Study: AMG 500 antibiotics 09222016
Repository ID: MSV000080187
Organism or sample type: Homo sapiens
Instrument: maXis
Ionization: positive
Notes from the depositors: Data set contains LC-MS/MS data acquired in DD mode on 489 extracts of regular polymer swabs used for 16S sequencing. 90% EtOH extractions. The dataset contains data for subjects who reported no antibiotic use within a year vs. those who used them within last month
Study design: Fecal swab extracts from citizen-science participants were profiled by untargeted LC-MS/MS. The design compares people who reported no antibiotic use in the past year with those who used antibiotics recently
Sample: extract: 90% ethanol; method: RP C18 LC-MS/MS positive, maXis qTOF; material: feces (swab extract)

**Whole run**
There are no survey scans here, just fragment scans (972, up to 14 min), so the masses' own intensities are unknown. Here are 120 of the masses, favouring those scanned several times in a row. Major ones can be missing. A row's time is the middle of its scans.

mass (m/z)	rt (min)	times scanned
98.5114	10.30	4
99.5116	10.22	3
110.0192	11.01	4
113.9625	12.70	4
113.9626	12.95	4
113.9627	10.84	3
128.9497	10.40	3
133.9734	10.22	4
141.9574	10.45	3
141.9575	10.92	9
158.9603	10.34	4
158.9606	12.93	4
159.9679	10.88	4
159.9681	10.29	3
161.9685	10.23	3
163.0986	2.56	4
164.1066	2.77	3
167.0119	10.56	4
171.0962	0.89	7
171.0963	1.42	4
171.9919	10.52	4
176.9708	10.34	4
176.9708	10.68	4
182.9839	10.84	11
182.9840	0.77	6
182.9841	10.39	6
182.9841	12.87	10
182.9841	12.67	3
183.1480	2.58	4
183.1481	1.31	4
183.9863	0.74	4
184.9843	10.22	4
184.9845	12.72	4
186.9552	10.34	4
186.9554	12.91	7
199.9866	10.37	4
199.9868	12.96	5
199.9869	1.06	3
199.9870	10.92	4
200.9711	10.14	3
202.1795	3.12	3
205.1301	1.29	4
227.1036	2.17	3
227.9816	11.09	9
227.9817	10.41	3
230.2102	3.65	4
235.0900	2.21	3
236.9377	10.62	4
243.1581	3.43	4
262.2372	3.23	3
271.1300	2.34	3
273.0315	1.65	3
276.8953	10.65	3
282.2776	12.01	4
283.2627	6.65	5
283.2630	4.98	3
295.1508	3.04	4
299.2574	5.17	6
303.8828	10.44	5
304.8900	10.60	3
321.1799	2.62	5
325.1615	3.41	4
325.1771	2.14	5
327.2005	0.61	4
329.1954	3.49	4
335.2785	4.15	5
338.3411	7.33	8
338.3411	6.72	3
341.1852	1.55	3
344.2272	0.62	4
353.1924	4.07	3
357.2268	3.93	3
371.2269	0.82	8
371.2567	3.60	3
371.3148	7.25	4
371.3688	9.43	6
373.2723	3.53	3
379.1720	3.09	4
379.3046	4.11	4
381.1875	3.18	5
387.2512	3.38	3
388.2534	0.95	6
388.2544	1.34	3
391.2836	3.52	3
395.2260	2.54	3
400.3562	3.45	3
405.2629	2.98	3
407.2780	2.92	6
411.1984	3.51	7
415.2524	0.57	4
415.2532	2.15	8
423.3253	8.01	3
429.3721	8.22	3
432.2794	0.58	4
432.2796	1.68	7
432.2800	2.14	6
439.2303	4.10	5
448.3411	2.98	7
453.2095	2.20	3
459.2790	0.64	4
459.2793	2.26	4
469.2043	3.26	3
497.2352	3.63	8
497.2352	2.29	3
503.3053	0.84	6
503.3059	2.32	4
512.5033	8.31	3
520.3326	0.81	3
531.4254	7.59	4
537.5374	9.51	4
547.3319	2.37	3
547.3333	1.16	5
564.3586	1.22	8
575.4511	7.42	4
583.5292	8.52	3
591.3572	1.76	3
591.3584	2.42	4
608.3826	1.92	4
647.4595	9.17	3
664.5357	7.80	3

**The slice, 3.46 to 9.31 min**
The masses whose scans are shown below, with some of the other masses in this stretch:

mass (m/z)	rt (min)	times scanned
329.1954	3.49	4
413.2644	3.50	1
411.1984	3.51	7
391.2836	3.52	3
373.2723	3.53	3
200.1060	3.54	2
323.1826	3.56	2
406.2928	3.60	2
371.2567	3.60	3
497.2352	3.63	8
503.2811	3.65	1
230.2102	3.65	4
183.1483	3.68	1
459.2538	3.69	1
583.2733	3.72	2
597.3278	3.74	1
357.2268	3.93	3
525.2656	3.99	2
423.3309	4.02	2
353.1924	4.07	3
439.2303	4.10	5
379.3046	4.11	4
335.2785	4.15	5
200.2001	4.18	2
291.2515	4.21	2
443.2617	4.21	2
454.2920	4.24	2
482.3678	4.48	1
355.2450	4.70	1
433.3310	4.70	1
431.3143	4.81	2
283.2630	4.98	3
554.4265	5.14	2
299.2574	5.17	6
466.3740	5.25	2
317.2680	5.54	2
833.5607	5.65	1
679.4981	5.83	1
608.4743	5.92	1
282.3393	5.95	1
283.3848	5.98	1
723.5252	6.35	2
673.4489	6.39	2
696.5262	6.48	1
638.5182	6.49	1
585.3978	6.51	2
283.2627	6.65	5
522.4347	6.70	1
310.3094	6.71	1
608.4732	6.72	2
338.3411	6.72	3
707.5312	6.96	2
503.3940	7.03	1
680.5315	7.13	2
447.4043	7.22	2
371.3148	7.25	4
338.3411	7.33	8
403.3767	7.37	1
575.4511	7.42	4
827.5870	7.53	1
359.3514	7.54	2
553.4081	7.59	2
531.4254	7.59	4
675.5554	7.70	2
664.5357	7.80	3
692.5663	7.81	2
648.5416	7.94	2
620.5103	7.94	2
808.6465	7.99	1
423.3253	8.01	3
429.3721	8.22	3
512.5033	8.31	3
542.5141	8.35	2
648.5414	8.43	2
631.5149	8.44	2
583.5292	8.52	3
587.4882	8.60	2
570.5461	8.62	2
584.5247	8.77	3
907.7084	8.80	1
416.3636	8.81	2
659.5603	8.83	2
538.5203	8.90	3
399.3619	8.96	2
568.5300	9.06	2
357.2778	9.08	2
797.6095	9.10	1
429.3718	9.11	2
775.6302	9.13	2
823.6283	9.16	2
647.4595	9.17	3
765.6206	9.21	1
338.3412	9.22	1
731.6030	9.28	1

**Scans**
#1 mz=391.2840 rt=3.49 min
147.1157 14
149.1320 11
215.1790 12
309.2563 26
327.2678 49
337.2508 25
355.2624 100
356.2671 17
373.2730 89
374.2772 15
Neutral formula C24H38O4 ([M+H]+); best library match 12-Ketolithocholic acid, SMILES CC(CCC(=O)O)C1CCC2C3CCC4CC(O)CCC4(C)C3CC(=O)C12C.
Peak assignments:
  147.1157: C11H15+
  149.1320: C11H17+
  215.1790: C16H23+
  309.2563: C23H33+
  327.2678: C23H35O+ (CH2O2 + H2O lost)
  337.2508: C24H33O+ (3 H2O lost)
  355.2624: C24H35O2+ (2 H2O lost)
  373.2730: C24H37O3+ (H2O lost)

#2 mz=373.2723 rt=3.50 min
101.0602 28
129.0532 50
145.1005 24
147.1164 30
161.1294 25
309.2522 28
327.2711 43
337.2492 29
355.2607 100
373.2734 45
Elutes with scan 1, and together they fit one molecule, C24H38O4, as [M+H]+ there and [M+H-H2O]+ here. So this ion is probably C24H37O3+.
Peak assignments:
  129.0532: C6H9O3+
  145.1005: C11H13+
  147.1164: C11H15+
  337.2492: C24H33O+ (2 H2O lost)
  355.2607: C24H35O2+ (H2O lost)
  373.2734: precursor

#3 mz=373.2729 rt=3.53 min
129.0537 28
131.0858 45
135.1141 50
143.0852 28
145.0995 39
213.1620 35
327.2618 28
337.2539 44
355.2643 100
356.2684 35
Elutes with scan 1, and the two masses fit one molecule, C24H38O4, as [M+H]+ there and [M+H-H2O]+ here. The ion is then C24H37O3+.

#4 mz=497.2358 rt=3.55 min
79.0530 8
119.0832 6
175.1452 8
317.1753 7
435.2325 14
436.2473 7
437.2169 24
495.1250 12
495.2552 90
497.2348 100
Best ion formula, uncertain: C23H38NaO10+. This ion alone may not settle the call.

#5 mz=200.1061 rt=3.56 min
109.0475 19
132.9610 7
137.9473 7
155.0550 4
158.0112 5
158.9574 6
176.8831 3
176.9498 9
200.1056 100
Ion formula C13H14NO+; adduct and structure open. A better scan would help confirm this.

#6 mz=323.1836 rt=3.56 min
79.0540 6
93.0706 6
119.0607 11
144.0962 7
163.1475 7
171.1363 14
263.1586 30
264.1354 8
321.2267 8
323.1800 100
Small ions: 163.1475 C12H19+, 79.0540 C6H7+.

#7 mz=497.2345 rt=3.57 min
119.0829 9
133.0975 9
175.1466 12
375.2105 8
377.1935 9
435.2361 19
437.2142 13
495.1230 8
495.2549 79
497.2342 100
Best ion formula, uncertain: C23H38NaO10+.

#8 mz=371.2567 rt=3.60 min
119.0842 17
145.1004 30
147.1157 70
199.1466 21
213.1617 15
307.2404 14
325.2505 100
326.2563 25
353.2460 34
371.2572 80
Ion formula C24H35O3+; adduct and structure open. (p = 1.00). Likely class: Steroids and steroid derivatives.
Peak assignments:
  119.0842: C9H11+
  145.1004: C11H13+
  147.1157: C11H15+
  199.1466: C15H19+
  213.1617: C16H21+
  307.2404: C23H31+ (CH2O2 + H2O lost)
  325.2505: C23H33O+ (CH2O2 lost)
  353.2460: C24H33O2+ (H2O lost)
  371.2572: precursor

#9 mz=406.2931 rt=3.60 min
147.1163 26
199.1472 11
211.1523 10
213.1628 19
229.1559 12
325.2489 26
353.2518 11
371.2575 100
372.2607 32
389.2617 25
Likely formula C24H36O4 ([M+NH4]+, ion C24H40NO4+). (p = 0.92). Likely class: Steroids and steroid derivatives.
Chance of each structure for C24H36O4 [M+NH4]+:
  0.45 3,12-Diketocholanic acid, CC(CCC(=O)O)C1CCC2C3CCC4CC(=O)CCC4(C)C3CC(=O)C12C
  0.07 3,7-Diketocholanic acid, CC(CCC(=O)O)C1CCC2C3C(=O)CC4CC(=O)CCC4(C)C3CCC12C
  0.48 other
Peak assignments:
  147.1163: C11H15+
  199.1472: C15H19+
  213.1628: C16H21+
  229.1559: C16H21O+
  325.2489: C23H33O+
  353.2518: C20H35NO4+•
  371.2575: C24H35O3+ (H2O + NH3 lost)

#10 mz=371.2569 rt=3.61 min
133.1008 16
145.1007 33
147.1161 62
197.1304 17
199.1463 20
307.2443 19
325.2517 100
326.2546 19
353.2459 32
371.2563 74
Elutes with scan 9, and the two masses fit one molecule, C24H36O4, as [M+NH4]+ there and [M+H-H2O]+ here. The ion is then C24H35O3+.
Peak assignments:
  133.1008: C10H13+
  145.1007: C11H13+
  147.1161: C11H15+
  197.1304: C15H17+
  199.1463: C15H19+
  325.2517: C23H33O+ (CH2O2 lost)
  353.2459: C24H33O2+ (H2O lost)
  371.2563: precursor

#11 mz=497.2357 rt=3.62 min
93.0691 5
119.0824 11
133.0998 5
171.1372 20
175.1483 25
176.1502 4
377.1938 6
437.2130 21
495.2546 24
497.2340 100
Best ion formula, uncertain: C23H38NaO10+. (p = 0.68).
Peak assignments:
  93.0691: C7H9+
  133.0998: C10H13+
  171.1372: C10H19O2+
  377.1938: C21H29O6+
  497.2340: precursor

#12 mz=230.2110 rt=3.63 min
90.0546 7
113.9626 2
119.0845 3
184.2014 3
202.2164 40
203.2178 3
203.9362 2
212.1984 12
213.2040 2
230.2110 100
Ion formula C13H28NO2+; adduct and structure open. A better scan would help confirm this.

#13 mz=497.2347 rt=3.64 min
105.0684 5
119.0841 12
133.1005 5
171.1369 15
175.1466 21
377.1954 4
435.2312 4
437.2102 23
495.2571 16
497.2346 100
Best ion formula, uncertain: C23H38NaO10+. (p = 0.68).
Peak assignments:
  105.0684: C8H9+
  119.0841: C9H11+
  133.1005: C10H13+
  171.1369: C10H19O2+
  175.1466: C13H19+
  377.1954: C21H29O6+
  435.2312: C22H36NaO7+ (CH2O3 lost)
  437.2102: C21H34NaO8+ (C2H4O2 lost)
  497.2346: precursor

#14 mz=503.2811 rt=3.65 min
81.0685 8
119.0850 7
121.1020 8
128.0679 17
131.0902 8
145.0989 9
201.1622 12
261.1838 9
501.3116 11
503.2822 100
Small ions: 119.0850 C9H11+, 81.0685 C6H9+.

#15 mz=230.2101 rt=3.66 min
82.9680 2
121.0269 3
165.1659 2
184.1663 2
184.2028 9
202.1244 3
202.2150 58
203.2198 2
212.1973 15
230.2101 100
Likely formula C13H27NO2 ([M+H]+, ion C13H28NO2+). A better scan would help confirm this. (p = 0.78).
Peak assignments:
  202.2150: C12H28NO+ (CO lost)
  230.2101: precursor

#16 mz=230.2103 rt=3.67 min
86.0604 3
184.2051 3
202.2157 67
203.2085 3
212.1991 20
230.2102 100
Likely formula C13H27NO2 ([M+H]+, ion C13H28NO2+). (p = 0.97).
Peak assignments:
  86.0604: C4H8NO+
  184.2051: C12H26N+ (CH2O2 lost)
  202.2157: C12H28NO+ (CO lost)
  212.1991: C13H26NO+ (H2O lost)
  230.2102: precursor

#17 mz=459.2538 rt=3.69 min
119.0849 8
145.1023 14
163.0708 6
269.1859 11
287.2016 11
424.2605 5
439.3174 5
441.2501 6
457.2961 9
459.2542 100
Small ions: 119.0849 C9H11+.

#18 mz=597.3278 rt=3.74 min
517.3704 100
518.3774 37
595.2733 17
[M+Na]+ of C26H54O11S; a weak lead is CCCCCCCCCCCCOCCOCCOCCOCCOCCOCCOCCOS(=O)(=O)O or something close to it. This ion alone may not settle the call. (p = 0.66).
Peak assignments:
  517.3704: C26H54NaO8+ (SO3 lost)

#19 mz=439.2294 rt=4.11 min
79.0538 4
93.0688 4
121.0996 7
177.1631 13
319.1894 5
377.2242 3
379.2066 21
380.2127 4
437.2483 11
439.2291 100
Likely formula C21H36O8 ([M+Na]+, ion C21H36NaO8+). (p = 0.95). Likely class: Carboxylic acids and derivatives.
Peak assignments:
  79.0538: C6H7+
  93.0688: C7H9+
  121.0996: C9H13+
  177.1631: C13H21+
  319.1894: C19H27O4+
  379.2066: C19H32NaO6+ (C2H4O2 lost)
  439.2291: precursor

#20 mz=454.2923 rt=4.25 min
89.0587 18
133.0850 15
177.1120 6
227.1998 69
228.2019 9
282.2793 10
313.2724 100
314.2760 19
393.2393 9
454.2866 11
LPE 16:0, C21H44NO7P, [M+H]+; lysophosphatidylethanolamine by its class-specific fragments. Branching and the place of the chain on the backbone are not determined.
Peak assignments:
  89.0587: C4H9O2+
  133.0850: C6H13O3+
  227.1998: C14H27O2+
  313.2724: C19H37O3+
  393.2393: C19H38O6P+ (C2H7NO lost)
  454.2866: precursor

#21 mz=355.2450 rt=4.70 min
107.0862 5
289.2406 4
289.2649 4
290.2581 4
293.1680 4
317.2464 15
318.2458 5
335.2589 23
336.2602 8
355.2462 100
Unassigned.

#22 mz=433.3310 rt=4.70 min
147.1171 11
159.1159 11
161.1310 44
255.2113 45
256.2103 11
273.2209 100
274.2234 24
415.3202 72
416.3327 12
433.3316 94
Small ions: 161.1310 C12H17+, 159.1159 C12H15+.

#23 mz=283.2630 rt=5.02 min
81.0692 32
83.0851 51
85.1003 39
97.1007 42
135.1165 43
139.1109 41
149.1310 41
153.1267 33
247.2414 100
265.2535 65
Ion formula C18H35O2+; adduct and structure open. Possibly formed in the source. (p = 1.00).
Peak assignments:
  81.0692: C6H9+
  83.0851: C6H11+
  85.1003: C6H13+
  97.1007: C7H13+
  135.1165: C10H15+
  139.1109: C9H15O+
  149.1310: C11H17+
  153.1267: C10H17O+
  247.2414: C18H31+ (2 H2O lost)

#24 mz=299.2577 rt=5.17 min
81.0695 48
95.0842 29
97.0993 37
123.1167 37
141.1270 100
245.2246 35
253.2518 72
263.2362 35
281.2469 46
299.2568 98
Ion formula C18H35O3+; adduct and structure open. (p = 1.00).
Peak assignments:
  81.0695: C6H9+
  95.0842: C7H11+
  97.0993: C7H13+
  123.1167: C9H15+
  141.1270: C9H17O+
  245.2246: C18H29+ (3 H2O lost)
  253.2518: C17H33O+ (CH2O2 lost)
  263.2362: C18H31O+ (2 H2O lost)
  281.2469: C18H33O2+ (H2O lost)
  299.2568: precursor

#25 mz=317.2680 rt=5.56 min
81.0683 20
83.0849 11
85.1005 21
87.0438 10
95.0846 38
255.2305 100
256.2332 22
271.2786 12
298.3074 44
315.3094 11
Likely formula C18H36O4 ([M+H]+, ion C18H37O4+). (p = 0.93).
Chance of each structure for C18H36O4 [M+H]+:
  0.44 2-(2-hydroxyethoxy)ethyl tetradecanoate, CCCCCCCCCCCCCC(=O)OCCOCCO
  0.56 other
Peak assignments:
  81.0683: C6H9+
  83.0849: C6H11+
  85.1005: C6H13+
  87.0438: C4H7O2+
  95.0846: C7H11+
  255.2305: C16H31O2+ (C2H6O2 lost)

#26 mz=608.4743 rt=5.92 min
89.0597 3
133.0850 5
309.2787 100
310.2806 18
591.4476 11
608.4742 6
Best ion formula, uncertain: C32H66NO9+. This ion alone may not settle the call.

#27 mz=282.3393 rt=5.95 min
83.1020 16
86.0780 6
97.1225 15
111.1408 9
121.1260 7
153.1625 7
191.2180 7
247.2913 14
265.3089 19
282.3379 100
No annotation.

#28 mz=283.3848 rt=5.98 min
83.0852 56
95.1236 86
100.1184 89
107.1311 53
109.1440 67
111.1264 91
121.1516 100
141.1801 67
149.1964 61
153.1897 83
Small ions: 83.0852 C6H11+.

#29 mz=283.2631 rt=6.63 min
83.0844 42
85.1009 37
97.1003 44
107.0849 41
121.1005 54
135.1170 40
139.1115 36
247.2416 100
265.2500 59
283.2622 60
Ion formula C18H35O2+; adduct and structure open. Possibly formed in the source. (p = 1.00).
Peak assignments:
  83.0844: C6H11+
  85.1009: C6H13+
  97.1003: C7H13+
  107.0849: C8H11+
  121.1005: C9H13+
  139.1115: C9H15O+
  247.2416: C18H31+ (2 H2O lost)
  265.2500: C18H33O+ (H2O lost)
  283.2622: precursor

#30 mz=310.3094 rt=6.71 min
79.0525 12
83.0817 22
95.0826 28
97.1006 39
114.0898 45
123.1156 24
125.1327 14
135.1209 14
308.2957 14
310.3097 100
Probably FA 20:1 amide, C20H39NO, as [M+H]+.

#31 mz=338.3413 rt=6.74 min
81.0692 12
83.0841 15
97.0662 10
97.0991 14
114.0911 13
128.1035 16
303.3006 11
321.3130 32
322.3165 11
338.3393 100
Likely formula C22H43NO ([M+H]+, ion C22H44NO+). (p = 0.97). Likely class: Fatty Acyls.
Peak assignments:
  81.0692: C6H9+
  83.0841: C6H11+
  114.0911: C6H12NO+
  303.3006: C22H39+ (H2O + NH3 lost)
  321.3130: C22H41O+ (NH3 lost)
  338.3393: precursor

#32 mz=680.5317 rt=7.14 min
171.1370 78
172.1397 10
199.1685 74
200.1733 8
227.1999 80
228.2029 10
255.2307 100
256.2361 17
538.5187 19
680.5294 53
Likely formula C36H70O10 ([M+NH4]+, ion C36H74NO10+). (p = 0.97).
Chance of each structure for C36H70O10 [M+NH4]+:
  0.50 CCCCCCCCCCCC(=O)OCCOCCOCCOCCOCCOCCOCCOC(=O)CCCCCCCCC
  0.06 CCCCCCCCCCCCCC(=O)OCCOCCOCCOCCOCCOCCOCCOC(=O)CCCCCCC (in silico)
  0.44 other
Peak assignments:
  171.1370: C10H19O2+
  199.1685: C12H23O2+
  227.1999: C14H27O2+
  255.2307: C16H31O2+
  680.5294: precursor

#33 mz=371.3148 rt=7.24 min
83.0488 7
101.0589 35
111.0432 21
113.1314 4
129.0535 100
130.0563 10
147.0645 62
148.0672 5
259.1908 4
[M+H]+ of C22H42O4. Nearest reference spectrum Di(2-ethylhexyl) adipate, CCCCC(CC)COC(=O)CCCCC(=O)OCC(CC)CCCC; the fit is partial, so an isomer is as likely. Belongs to Lipids and lipid-like molecules > Fatty Acyls.
Peak assignments:
  101.0589: C5H9O2+
  111.0432: C6H7O2+
  129.0535: C6H9O3+
  147.0645: C6H11O4+

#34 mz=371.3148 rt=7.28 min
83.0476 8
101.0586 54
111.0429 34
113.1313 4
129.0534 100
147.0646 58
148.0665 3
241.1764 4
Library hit: Di(2-ethylhexyl) adipate; C22H42O4; [M+H]+; CCC(CCCC)COC(=O)CCCCC(=O)OCC(CC)CCCC. Isomers are not excluded.
Peak assignments:
  83.0476: C5H7O+
  101.0586: C5H9O2+
  111.0429: C6H7O2+
  129.0534: C6H9O3+
  147.0646: C6H11O4+
  241.1764: C14H25O3+ (*C(=O)CCCCC(=O)OCC(CC)CCCC)

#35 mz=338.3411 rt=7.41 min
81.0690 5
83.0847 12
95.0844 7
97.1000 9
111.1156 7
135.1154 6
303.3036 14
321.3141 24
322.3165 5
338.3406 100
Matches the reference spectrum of FA 22:1 amide: C22H43NO, ion [M+H]+. The chain is known only by its carbons and double bonds.
Peak assignments:
  81.0690: C6H9+
  83.0847: C6H11+
  95.0844: C7H11+
  97.1000: C7H13+
  111.1156: C8H15+
  135.1154: C10H15+
  303.3036: C22H39+ (H2O + NH3 lost)
  321.3141: C22H41O+ (NH3 lost)
  338.3406: precursor

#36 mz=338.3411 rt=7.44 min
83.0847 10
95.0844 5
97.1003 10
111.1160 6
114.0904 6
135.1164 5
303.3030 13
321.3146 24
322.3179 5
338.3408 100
Lipid FA 22:1 amide (C22H43NO, [M+H]+), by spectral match.
Peak assignments:
  83.0847: C6H11+
  95.0844: C7H11+
  97.1003: C7H13+
  111.1160: C8H15+
  114.0904: C6H12NO+
  135.1164: C10H15+
  303.3030: C22H39+ (H2O + NH3 lost)
  321.3146: C22H41O+ (NH3 lost)
  338.3408: precursor

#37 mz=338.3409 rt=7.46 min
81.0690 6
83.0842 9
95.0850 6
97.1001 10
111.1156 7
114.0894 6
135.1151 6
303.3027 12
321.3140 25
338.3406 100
Lipid FA 22:1 amide (C22H43NO, [M+H]+), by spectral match. (fatty acid amide).
Peak assignments:
  81.0690: C6H9+
  83.0842: C6H11+
  95.0850: C7H11+
  97.1001: C7H13+
  111.1156: C8H15+
  114.0894: C6H12NO+
  135.1151: C10H15+
  303.3027: C22H39+ (H2O + NH3 lost)
  321.3140: C22H41O+ (NH3 lost)
  338.3406: precursor

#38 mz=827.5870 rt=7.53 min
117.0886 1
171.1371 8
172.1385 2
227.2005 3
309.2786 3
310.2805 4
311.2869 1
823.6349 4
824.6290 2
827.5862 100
Small ions: 171.1371 C10H19O2+.

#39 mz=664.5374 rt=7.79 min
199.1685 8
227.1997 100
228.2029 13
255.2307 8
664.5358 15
Likely formula C36H70O9 ([M+NH4]+, ion C36H74NO9+). (p = 0.93).
Peak assignments:
  199.1685: C12H23O2+
  227.1997: C14H27O2+
  255.2307: C16H31O2+
  664.5358: precursor

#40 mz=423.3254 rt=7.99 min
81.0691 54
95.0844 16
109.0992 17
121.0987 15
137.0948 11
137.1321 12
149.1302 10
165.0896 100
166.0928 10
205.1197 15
Ion formula C29H43O2+; adduct and structure open. (p = 1.00).
Peak assignments:
  81.0691: C6H9+
  95.0844: C7H11+
  137.0948: C9H13O+
  137.1321: C10H17+
  165.0896: C10H13O2+
  205.1197: C13H17O2+

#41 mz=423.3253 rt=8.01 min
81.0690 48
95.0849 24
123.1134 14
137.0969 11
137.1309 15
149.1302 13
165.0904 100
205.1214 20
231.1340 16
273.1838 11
Ion formula C29H43O2+; adduct and structure open. (p = 1.00). Likely class: Prenol lipids.
Peak assignments:
  81.0690: C6H9+
  95.0849: C7H11+
  137.1309: C10H17+
  165.0904: C10H13O2+
  205.1214: C13H17O2+
  273.1838: C18H25O2+

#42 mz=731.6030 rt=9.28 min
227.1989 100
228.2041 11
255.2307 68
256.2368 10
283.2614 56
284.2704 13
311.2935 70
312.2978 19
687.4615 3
Candidate ion formulas, none certain: C41H84N2O6P+ 0.11.

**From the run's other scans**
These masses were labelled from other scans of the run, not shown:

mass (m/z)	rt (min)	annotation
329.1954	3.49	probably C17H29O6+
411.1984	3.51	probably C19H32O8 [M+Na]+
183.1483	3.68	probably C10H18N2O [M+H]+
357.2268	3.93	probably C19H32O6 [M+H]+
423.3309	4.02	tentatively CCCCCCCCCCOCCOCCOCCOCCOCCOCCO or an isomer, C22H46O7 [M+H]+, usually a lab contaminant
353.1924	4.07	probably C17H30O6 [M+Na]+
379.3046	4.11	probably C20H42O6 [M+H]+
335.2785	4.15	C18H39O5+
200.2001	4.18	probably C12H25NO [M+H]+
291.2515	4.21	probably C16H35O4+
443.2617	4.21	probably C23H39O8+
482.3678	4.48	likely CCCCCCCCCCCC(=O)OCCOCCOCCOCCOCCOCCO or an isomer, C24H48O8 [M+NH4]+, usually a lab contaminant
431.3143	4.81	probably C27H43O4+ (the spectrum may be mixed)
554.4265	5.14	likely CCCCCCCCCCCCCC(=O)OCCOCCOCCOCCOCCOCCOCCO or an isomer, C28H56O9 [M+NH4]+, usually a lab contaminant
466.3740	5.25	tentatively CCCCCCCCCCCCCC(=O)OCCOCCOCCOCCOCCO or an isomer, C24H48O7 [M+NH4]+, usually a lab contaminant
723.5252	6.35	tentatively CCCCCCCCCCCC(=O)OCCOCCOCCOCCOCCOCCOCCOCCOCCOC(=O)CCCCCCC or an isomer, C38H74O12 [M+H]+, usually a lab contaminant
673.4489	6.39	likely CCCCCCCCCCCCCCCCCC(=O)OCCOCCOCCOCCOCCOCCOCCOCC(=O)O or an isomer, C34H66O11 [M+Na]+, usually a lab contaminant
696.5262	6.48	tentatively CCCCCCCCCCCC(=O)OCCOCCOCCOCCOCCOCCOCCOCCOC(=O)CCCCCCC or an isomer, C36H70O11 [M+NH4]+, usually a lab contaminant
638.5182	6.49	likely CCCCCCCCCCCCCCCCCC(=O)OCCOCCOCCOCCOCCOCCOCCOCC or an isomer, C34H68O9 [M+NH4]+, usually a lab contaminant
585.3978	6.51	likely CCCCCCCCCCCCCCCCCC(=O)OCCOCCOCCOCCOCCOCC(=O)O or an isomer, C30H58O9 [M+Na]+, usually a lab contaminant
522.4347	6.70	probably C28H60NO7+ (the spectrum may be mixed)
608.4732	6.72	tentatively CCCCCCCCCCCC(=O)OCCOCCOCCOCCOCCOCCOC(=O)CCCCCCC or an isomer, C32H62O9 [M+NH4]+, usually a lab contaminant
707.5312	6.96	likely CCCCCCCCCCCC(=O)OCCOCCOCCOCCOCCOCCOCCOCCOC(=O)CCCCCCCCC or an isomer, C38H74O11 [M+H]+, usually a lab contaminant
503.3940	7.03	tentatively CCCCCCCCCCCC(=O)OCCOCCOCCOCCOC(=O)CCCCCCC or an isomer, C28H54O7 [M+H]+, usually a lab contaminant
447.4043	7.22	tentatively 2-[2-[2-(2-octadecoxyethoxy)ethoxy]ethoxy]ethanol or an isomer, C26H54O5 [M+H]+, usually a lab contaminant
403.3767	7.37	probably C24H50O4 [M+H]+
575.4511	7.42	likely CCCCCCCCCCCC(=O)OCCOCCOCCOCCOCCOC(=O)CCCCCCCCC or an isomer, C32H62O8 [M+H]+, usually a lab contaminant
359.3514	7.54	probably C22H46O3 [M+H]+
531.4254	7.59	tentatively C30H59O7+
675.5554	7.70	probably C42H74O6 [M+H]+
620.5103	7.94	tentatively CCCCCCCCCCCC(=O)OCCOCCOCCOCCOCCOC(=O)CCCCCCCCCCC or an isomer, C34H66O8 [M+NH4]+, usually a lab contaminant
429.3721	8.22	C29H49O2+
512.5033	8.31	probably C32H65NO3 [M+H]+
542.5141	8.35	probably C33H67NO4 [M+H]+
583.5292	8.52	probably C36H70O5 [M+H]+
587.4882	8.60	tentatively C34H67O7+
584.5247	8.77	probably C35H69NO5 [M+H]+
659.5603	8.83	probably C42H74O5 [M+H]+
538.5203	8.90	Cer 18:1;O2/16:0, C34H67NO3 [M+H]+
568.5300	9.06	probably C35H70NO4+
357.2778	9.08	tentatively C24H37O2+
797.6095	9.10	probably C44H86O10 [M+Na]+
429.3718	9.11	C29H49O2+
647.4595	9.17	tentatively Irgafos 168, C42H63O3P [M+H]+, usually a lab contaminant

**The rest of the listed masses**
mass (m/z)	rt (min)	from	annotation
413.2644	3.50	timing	probably [M+Na]+ of the molecule that gives 391.2836 (putatively 12-Ketolithocholic acid)
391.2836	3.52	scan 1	putatively 12-Ketolithocholic acid, C24H38O4 [M+H]+
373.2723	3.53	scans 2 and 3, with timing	probably [M+H-H2O]+ of the molecule that gives 391.2836 (putatively 12-Ketolithocholic acid)
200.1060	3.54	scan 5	probably C13H14NO+
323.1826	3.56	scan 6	no label
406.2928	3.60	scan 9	probably C24H36O4 [M+NH4]+
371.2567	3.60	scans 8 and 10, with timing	probably [M+H-H2O]+ of the molecule that gives 406.2928 (C24H36O4)
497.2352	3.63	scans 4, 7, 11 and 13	tentatively C23H38NaO10+
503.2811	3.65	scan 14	no label
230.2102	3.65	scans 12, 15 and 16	probably C13H27NO2 [M+H]+
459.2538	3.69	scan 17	no label
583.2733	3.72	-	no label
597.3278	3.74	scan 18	tentatively CCCCCCCCCCCCOCCOCCOCCOCCOCCOCCOCCOS(=O)(=O)O or an isomer, C26H54O11S [M+Na]+, usually a lab contaminant
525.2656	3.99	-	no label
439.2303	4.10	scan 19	probably C21H36O8 [M+Na]+
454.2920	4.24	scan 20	LPE 16:0, C21H44NO7P [M+H]+
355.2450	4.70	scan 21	no label
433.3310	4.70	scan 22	no label
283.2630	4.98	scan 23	C18H35O2+
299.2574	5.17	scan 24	C18H35O3+
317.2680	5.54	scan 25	probably C18H36O4 [M+H]+
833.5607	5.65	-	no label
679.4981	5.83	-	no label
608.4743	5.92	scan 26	tentatively C32H66NO9+
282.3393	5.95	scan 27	no label
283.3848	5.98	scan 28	no label
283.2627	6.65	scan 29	C18H35O2+
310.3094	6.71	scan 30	likely FA 20:1 amide, C20H39NO [M+H]+
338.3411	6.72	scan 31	probably C22H43NO [M+H]+
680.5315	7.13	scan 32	probably C36H70O10 [M+NH4]+
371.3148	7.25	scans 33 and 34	putatively Di(2-ethylhexyl) adipate, C22H42O4 [M+H]+, usually a lab contaminant
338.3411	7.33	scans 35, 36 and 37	putatively FA 22:1 amide, C22H43NO [M+H]+, usually a lab contaminant
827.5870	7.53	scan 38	no label
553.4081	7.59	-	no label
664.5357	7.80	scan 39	probably C36H70O9 [M+NH4]+
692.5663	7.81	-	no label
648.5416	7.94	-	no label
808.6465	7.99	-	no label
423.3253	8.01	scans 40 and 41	C29H43O2+
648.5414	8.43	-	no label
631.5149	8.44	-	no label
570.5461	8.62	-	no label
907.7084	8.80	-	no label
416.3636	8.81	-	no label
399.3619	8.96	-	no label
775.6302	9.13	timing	probably [M+H]+ of the molecule that gives 797.6095 (C44H86O10)
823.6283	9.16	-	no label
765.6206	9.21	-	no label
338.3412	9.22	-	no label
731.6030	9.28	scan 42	no label

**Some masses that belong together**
- At 3.52 min, 3 masses probably come from one molecule, putatively 12-Ketolithocholic acid (C24H38O4): 391.2836 [M+H]+, 413.2644 [M+Na]+ and 373.2723 [M+H-H2O]+.
- At 3.60 min, 2 masses probably come from one molecule, C24H36O4: 406.2928 [M+NH4]+ and 371.2567 [M+H-H2O]+.
- At 9.10 min, 2 masses probably come from one molecule, C44H86O10: 797.6095 [M+Na]+ and 775.6302 [M+H]+.